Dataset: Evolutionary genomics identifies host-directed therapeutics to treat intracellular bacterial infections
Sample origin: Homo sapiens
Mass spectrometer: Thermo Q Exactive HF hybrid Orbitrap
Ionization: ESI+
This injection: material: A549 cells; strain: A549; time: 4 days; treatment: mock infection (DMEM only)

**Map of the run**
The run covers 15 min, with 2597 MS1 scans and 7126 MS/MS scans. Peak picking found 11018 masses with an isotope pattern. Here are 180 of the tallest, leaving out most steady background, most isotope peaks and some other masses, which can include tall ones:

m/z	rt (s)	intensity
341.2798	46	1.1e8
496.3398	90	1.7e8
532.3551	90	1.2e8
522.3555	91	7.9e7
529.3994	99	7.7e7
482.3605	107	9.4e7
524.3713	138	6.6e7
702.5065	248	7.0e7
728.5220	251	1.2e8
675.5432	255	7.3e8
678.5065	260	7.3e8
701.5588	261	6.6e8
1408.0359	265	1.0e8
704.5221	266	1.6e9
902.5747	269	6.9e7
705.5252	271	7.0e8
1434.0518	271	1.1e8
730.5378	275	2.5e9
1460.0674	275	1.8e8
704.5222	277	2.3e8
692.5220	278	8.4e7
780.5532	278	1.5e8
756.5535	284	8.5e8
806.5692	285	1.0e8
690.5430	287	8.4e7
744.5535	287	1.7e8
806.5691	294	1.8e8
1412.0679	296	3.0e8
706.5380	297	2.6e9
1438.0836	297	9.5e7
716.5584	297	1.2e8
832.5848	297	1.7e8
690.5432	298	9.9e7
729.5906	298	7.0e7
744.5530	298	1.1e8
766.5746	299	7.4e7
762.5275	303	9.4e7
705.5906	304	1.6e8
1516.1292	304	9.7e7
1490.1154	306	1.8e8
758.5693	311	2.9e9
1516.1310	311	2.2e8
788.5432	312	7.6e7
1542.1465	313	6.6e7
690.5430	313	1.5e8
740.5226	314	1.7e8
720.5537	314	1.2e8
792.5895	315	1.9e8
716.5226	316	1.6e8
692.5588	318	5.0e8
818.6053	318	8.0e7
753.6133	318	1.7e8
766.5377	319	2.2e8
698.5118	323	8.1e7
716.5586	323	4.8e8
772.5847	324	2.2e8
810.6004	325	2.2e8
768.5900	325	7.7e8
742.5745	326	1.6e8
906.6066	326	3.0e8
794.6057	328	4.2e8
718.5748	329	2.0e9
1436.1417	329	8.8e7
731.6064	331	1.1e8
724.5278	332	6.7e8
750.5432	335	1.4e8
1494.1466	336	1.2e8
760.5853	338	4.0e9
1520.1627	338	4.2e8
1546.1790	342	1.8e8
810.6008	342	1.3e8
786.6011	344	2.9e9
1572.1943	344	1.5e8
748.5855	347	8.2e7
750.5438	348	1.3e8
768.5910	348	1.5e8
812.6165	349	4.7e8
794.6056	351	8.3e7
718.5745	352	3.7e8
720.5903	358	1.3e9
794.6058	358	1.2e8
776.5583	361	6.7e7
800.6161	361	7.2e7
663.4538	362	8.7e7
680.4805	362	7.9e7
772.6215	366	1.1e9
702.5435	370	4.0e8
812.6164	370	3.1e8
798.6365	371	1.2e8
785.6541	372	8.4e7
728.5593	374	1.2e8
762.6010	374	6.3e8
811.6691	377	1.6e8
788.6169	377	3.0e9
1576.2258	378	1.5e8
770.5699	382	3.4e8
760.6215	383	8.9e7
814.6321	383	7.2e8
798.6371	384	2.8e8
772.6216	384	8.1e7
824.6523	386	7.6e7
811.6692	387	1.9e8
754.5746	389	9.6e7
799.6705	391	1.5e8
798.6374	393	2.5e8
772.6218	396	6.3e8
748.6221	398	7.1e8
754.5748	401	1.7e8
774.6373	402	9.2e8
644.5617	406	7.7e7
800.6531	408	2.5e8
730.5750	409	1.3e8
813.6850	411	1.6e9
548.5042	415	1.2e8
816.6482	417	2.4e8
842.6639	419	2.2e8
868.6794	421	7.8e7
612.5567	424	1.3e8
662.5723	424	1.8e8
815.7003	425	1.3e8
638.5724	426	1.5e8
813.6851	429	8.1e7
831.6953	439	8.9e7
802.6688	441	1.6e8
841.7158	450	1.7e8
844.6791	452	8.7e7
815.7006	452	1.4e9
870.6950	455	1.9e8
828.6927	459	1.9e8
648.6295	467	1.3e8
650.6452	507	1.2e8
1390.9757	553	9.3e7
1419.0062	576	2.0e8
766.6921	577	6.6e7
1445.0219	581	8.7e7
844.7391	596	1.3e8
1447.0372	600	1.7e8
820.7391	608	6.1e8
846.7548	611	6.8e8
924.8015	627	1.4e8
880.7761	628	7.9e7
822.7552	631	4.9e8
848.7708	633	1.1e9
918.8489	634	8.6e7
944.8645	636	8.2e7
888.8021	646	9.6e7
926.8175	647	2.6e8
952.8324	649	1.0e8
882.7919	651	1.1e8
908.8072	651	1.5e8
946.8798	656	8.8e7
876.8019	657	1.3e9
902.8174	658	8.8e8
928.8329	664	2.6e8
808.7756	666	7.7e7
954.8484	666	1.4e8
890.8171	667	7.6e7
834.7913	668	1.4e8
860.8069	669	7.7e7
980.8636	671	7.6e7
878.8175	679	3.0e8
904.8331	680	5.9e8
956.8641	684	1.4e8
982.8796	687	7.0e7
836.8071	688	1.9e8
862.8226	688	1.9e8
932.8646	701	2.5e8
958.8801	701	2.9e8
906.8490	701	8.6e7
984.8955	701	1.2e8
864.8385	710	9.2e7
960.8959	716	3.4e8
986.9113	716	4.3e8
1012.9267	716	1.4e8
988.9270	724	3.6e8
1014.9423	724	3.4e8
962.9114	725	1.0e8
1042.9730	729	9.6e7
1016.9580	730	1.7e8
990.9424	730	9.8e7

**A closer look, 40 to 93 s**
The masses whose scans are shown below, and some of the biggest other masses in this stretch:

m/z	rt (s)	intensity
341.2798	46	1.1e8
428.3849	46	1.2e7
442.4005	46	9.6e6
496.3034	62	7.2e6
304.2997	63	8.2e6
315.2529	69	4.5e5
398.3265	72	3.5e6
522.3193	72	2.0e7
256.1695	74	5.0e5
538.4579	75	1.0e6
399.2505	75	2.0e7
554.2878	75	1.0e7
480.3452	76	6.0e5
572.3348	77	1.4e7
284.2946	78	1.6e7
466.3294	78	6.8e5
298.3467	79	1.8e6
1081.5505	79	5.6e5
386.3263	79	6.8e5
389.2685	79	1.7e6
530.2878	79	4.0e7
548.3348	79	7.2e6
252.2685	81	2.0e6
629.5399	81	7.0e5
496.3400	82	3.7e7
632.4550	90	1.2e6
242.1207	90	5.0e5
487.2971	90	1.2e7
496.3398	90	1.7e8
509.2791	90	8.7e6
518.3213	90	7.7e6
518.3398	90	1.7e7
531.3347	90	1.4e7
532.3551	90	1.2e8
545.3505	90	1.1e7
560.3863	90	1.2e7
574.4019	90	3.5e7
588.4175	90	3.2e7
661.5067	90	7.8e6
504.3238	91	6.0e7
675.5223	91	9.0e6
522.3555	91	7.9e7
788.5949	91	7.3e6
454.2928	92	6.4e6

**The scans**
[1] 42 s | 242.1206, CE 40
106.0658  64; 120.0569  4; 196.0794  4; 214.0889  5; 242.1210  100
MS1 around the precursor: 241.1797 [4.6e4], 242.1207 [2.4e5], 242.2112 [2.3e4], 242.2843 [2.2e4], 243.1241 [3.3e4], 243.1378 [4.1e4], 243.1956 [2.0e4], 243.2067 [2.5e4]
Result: C12H20NO2S+; most likely C12H19NO2S as [M+H]+. No structure assigned. This scan alone may not settle the call.
Assigned peaks: 106.0658 = C7H8N+; 196.0794 = C10H14NOS+; 242.1210 = precursor

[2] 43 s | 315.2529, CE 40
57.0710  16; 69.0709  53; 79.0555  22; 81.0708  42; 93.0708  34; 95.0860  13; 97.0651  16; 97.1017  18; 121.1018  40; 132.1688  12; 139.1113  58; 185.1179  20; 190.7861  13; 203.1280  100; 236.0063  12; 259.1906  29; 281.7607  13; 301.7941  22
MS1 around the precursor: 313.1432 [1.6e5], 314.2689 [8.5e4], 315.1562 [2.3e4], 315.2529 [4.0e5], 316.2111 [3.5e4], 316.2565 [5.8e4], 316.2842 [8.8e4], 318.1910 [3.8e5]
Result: [M+H]+ of C18H34O4, probably Dibutyl sebacate, CCCCOC(=O)CCCCCCCCC(=O)OCCCC. Class: Fatty Acyls.
Assigned peaks: 57.0710 = C4H9+; 69.0709 = C5H9+; 79.0555 = C6H7+; 81.0708 = C6H9+; 93.0708 = C7H9+; 95.0860 = C7H11+; 97.0651 = C6H9O+; 97.1017 = C7H13+; 121.1018 = C9H13+; 185.1179 = C10H17O3+
Structure candidates for C18H34O4 [M+H]+, most likely first: Dibutyl sebacate, CCCCOC(=O)CCCCCCCCC(=O)OCCCC (0.87); not listed (0.13)

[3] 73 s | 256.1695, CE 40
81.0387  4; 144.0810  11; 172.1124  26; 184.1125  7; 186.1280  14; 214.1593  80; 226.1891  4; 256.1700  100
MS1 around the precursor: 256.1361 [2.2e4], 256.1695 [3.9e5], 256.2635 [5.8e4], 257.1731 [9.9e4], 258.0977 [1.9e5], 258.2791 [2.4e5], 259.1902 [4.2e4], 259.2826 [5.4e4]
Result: The ion is C17H22NO+.

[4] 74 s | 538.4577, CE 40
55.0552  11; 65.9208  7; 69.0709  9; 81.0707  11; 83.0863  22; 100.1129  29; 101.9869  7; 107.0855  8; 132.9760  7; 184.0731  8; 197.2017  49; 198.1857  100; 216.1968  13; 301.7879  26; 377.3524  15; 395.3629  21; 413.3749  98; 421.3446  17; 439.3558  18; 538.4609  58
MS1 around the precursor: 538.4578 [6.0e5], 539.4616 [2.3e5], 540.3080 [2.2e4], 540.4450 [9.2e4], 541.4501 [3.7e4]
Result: C31H60N3O4+; most likely C31H59N3O4 as [M+H]+. No structure assigned. Class: Fatty Acyls.
Assigned peaks: 55.0552 = C4H7+; 69.0709 = C5H9+; 81.0707 = C6H9+; 83.0863 = C6H11+; 100.1129 = C6H14N+; 107.0855 = C8H11+; 197.2017 = C12H25N2+; 198.1857 = C12H24NO+; 216.1968 = C12H26NO2+; 413.3749 = C24H49N2O3+; 421.3446 = C25H45N2O3+; 439.3558 = C25H47N2O4+; 538.4609 = precursor
Structure candidates for C31H59N3O4 [M+H]+, most likely first: O=C(O)CCCCCCCCCCCNC(=O)CCCCCCCCCCCNC(=O)NC1CCCCC1 (in silico) (0.22); not listed (0.78)

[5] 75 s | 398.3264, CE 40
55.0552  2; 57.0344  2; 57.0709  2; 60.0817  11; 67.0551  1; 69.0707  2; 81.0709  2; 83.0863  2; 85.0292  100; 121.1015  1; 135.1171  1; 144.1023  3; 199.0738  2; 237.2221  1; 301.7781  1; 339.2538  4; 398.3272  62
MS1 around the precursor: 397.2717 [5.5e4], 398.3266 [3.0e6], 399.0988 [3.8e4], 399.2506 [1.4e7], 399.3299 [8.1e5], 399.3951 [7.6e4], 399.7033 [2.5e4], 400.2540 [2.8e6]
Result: The ion is C23H44NO4+. Class: Fatty Acyls.
Assigned peaks: 60.0817 = C3H10N+; 85.0292 = C4H5O2+; 398.3272 = precursor

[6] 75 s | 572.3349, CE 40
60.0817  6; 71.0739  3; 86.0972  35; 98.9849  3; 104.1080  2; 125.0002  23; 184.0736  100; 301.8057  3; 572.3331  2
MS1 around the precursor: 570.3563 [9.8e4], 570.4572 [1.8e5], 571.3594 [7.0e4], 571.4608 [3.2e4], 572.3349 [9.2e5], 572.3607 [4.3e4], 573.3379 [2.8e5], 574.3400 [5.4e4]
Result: Ion formula probably C29H51NO8P+.
Assigned peaks: 60.0817 = C3H10N+; 86.0972 = C5H12N+; 125.0002 = C2H6O4P+; 184.0736 = C5H15NO4P+; 572.3331 = precursor

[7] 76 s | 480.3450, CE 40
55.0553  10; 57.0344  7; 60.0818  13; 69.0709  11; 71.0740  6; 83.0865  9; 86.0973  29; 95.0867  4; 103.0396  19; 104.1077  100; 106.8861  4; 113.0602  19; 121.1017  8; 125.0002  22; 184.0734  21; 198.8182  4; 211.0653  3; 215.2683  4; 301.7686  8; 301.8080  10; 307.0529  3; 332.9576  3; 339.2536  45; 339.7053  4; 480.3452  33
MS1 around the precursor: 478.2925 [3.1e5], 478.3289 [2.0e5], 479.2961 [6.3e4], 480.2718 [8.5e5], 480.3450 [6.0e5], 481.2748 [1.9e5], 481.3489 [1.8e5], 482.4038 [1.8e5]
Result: The ion is C24H51NO6P+. Class: Glycerophospholipids.
Assigned peaks: 55.0553 = C4H7+; 57.0344 = C3H5O+; 60.0818 = C3H10N+; 69.0709 = C5H9+; 83.0865 = C6H11+; 86.0973 = C5H12N+; 103.0396 = C4H7O3+; 104.1077 = C5H14NO+; 113.0602 = C6H9O2+; 121.1017 = C9H13+; 125.0002 = C2H6O4P+; 480.3452 = precursor

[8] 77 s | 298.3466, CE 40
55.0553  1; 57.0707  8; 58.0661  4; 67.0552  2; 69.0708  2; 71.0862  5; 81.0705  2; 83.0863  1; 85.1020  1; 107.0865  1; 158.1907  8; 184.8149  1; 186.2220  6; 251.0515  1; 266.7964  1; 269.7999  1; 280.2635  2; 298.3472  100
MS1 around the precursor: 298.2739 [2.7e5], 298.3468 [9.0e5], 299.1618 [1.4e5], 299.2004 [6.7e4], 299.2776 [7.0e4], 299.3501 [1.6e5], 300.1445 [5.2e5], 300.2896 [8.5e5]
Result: The ion is C20H44N+. Class: Organonitrogen compounds.
Assigned peaks: 55.0553 = C4H7+; 57.0707 = C4H9+; 58.0661 = C3H8N+; 69.0708 = C5H9+; 71.0862 = C5H11+; 83.0863 = C6H11+; 85.1020 = C6H13+; 158.1907 = C10H24N+; 186.2220 = C12H28N+; 298.3472 = precursor

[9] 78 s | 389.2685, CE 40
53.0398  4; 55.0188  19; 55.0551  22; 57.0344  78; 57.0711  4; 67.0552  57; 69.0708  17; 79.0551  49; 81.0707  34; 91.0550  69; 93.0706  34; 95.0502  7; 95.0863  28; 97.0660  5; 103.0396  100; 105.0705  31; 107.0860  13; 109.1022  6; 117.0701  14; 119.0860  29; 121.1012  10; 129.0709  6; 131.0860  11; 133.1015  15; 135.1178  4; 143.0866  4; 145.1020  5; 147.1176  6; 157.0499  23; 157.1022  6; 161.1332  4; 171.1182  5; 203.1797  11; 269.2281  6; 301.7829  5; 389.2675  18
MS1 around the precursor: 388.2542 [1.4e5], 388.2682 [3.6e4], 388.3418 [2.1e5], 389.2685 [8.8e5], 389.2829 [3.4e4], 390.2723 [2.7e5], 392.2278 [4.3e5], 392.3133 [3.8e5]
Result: The ion is C24H37O4+.
Assigned peaks: 55.0188 = C3H3O+; 55.0551 = C4H7+; 57.0344 = C3H5O+; 57.0711 = C4H9+; 67.0552 = C5H7+; 69.0708 = C5H9+; 79.0551 = C6H7+; 81.0707 = C6H9+; 91.0550 = C7H7+; 93.0706 = C7H9+; 95.0502 = C6H7O+; 95.0863 = C7H11+; 97.0660 = C6H9O+; 103.0396 = C4H7O3+; 105.0705 = C8H9+; 107.0860 = C8H11+; 109.1022 = C8H13+; 117.0701 = C9H9+; 119.0860 = C9H11+; 121.1012 = C9H13+; 129.0709 = C10H9+; 131.0860 = C10H11+; 133.1015 = C10H13+; 143.0866 = C11H11+; 145.1020 = C11H13+; 147.1176 = C11H15+; 157.0499 = C7H9O4+; 157.1022 = C12H13+; 161.1332 = C12H17+; 171.1182 = C13H15+; 269.2281 = C20H29+; 389.2675 = precursor

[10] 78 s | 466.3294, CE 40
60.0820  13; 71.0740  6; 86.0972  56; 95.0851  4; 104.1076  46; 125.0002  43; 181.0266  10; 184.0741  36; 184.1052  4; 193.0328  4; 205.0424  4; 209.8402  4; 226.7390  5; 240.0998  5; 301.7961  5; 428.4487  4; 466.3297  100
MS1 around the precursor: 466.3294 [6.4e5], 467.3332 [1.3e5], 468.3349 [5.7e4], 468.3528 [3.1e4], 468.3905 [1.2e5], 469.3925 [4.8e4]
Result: [M+H]+ of LPC O-15:1, C23H48NO6P.
Assigned peaks: 60.0820 = C3H10N+; 86.0972 = C5H12N+; 95.0851 = C7H11+; 104.1076 = C5H14NO+; 125.0002 = C2H6O4P+; 181.0266 = C5H10O5P+; 184.0741 = C5H15NO4P+; 466.3297 = precursor

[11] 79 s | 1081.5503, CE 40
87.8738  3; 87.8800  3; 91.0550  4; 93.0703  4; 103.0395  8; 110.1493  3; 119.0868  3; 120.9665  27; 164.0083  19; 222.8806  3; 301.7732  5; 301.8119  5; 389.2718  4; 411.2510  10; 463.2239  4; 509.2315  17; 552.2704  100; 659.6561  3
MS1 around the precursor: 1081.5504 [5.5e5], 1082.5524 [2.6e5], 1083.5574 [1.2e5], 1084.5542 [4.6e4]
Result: Ion formula probably C52H88N2NaO16P2+. Another ion of the same compound would help confirm this. Some main peaks are unassigned, so the spectrum may be mixed.

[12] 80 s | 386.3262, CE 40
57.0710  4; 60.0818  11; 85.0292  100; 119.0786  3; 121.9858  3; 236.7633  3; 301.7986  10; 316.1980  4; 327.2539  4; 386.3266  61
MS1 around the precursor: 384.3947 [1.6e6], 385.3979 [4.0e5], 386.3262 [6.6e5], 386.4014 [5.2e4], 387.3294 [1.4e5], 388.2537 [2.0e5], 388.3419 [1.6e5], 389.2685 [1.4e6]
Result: CAR 15:0, C22H43NO4, [M+H]+; acylcarnitine by its class-specific fragments. Branching and the place of the chain on the backbone are not determined.
Assigned peaks: 60.0818 = C3H10N+; 85.0292 = C4H5O2+; 327.2539 = C19H35O4+; 386.3266 = precursor

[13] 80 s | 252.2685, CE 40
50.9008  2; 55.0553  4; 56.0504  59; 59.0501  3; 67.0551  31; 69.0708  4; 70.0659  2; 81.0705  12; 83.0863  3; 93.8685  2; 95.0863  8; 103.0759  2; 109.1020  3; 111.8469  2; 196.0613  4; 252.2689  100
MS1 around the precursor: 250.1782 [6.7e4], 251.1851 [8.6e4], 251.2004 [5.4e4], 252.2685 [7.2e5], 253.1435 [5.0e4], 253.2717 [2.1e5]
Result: The ion is C17H34N+.
Assigned peaks: 55.0553 = C4H7+; 56.0504 = C3H6N+; 67.0551 = C5H7+; 69.0708 = C5H9+; 81.0705 = C6H9+; 83.0863 = C6H11+; 95.0863 = C7H11+; 109.1020 = C8H13+; 252.2689 = precursor

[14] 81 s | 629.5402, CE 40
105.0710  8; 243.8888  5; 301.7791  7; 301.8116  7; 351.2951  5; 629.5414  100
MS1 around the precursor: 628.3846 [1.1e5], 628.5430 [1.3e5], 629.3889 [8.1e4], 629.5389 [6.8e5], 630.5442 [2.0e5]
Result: Likely inorganic or metal-containing ion.

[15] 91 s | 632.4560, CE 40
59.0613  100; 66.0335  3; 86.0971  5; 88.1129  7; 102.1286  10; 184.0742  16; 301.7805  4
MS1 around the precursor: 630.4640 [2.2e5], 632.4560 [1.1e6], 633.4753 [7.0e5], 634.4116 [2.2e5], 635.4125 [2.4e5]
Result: Small ions: 102.1286 C6H16N+, 88.1129 C5H14N+, 86.0971 C5H12N+, 59.0613 C2H7N2+. No formula scored well. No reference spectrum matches.

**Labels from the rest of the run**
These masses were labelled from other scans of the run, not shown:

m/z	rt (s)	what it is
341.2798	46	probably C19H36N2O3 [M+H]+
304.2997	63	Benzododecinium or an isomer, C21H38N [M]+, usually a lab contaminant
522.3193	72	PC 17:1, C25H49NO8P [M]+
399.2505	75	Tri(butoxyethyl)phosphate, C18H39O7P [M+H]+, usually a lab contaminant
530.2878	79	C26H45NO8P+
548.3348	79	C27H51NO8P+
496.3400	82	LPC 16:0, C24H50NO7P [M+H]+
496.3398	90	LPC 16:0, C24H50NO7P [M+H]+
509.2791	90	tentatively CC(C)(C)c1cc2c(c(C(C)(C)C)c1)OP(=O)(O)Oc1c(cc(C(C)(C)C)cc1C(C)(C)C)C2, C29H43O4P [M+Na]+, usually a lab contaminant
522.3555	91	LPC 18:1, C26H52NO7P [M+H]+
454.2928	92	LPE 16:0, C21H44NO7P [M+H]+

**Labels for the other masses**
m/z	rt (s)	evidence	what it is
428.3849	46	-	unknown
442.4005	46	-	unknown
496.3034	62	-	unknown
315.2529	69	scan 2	likely Dibutyl sebacate, C18H34O4 [M+H]+, usually a lab contaminant
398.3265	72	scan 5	C23H44NO4+
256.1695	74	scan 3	probably C17H22NO+
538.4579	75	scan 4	probably C31H59N3O4 [M+H]+
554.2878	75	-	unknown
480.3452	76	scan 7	C24H51NO6P+
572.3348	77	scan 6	tentatively C29H51NO8P+
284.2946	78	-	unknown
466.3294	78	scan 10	LPC O-15:1, C23H48NO6P [M+H]+
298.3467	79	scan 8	C20H44N+
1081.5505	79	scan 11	tentatively C52H88N2NaO16P2+ (the spectrum may be mixed)
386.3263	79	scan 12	CAR 15:0, C22H43NO4 [M+H]+
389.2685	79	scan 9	C24H37O4+
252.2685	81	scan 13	C17H34N+
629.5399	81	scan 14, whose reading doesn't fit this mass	unknown
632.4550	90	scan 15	unknown
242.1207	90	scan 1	probably C12H19NO2S [M+H]+
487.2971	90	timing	probably [M+H]+ of the molecule that gives 509.2791 (C29H43O4P), usually a lab contaminant
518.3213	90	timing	probably [M+Na]+ of the molecule that gives 496.3398 (LPC 16:0)
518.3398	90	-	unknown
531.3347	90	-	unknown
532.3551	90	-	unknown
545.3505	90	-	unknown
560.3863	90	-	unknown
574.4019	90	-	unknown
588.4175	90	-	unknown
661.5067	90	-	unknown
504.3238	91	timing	probably [M+NH4]+ of the molecule that gives 509.2791 (C29H43O4P), usually a lab contaminant
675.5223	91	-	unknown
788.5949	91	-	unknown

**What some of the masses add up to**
- At 90 s, 2 masses probably come from one molecule, LPC 16:0 (C24H50NO7P): 496.3398 [M+H]+ and 518.3213 [M+Na]+.
- At 90 s, 3 masses probably come from one molecule, tentatively CC(C)(C)c1cc2c(c(C(C)(C)C)c1)OP(=O)(O)Oc1c(cc(C(C)(C)C)cc1C(C)(C)C)C2 (C29H43O4P), usually a lab contaminant: 509.2791 [M+Na]+, 487.2971 [M+H]+ and 504.3238 [M+NH4]+.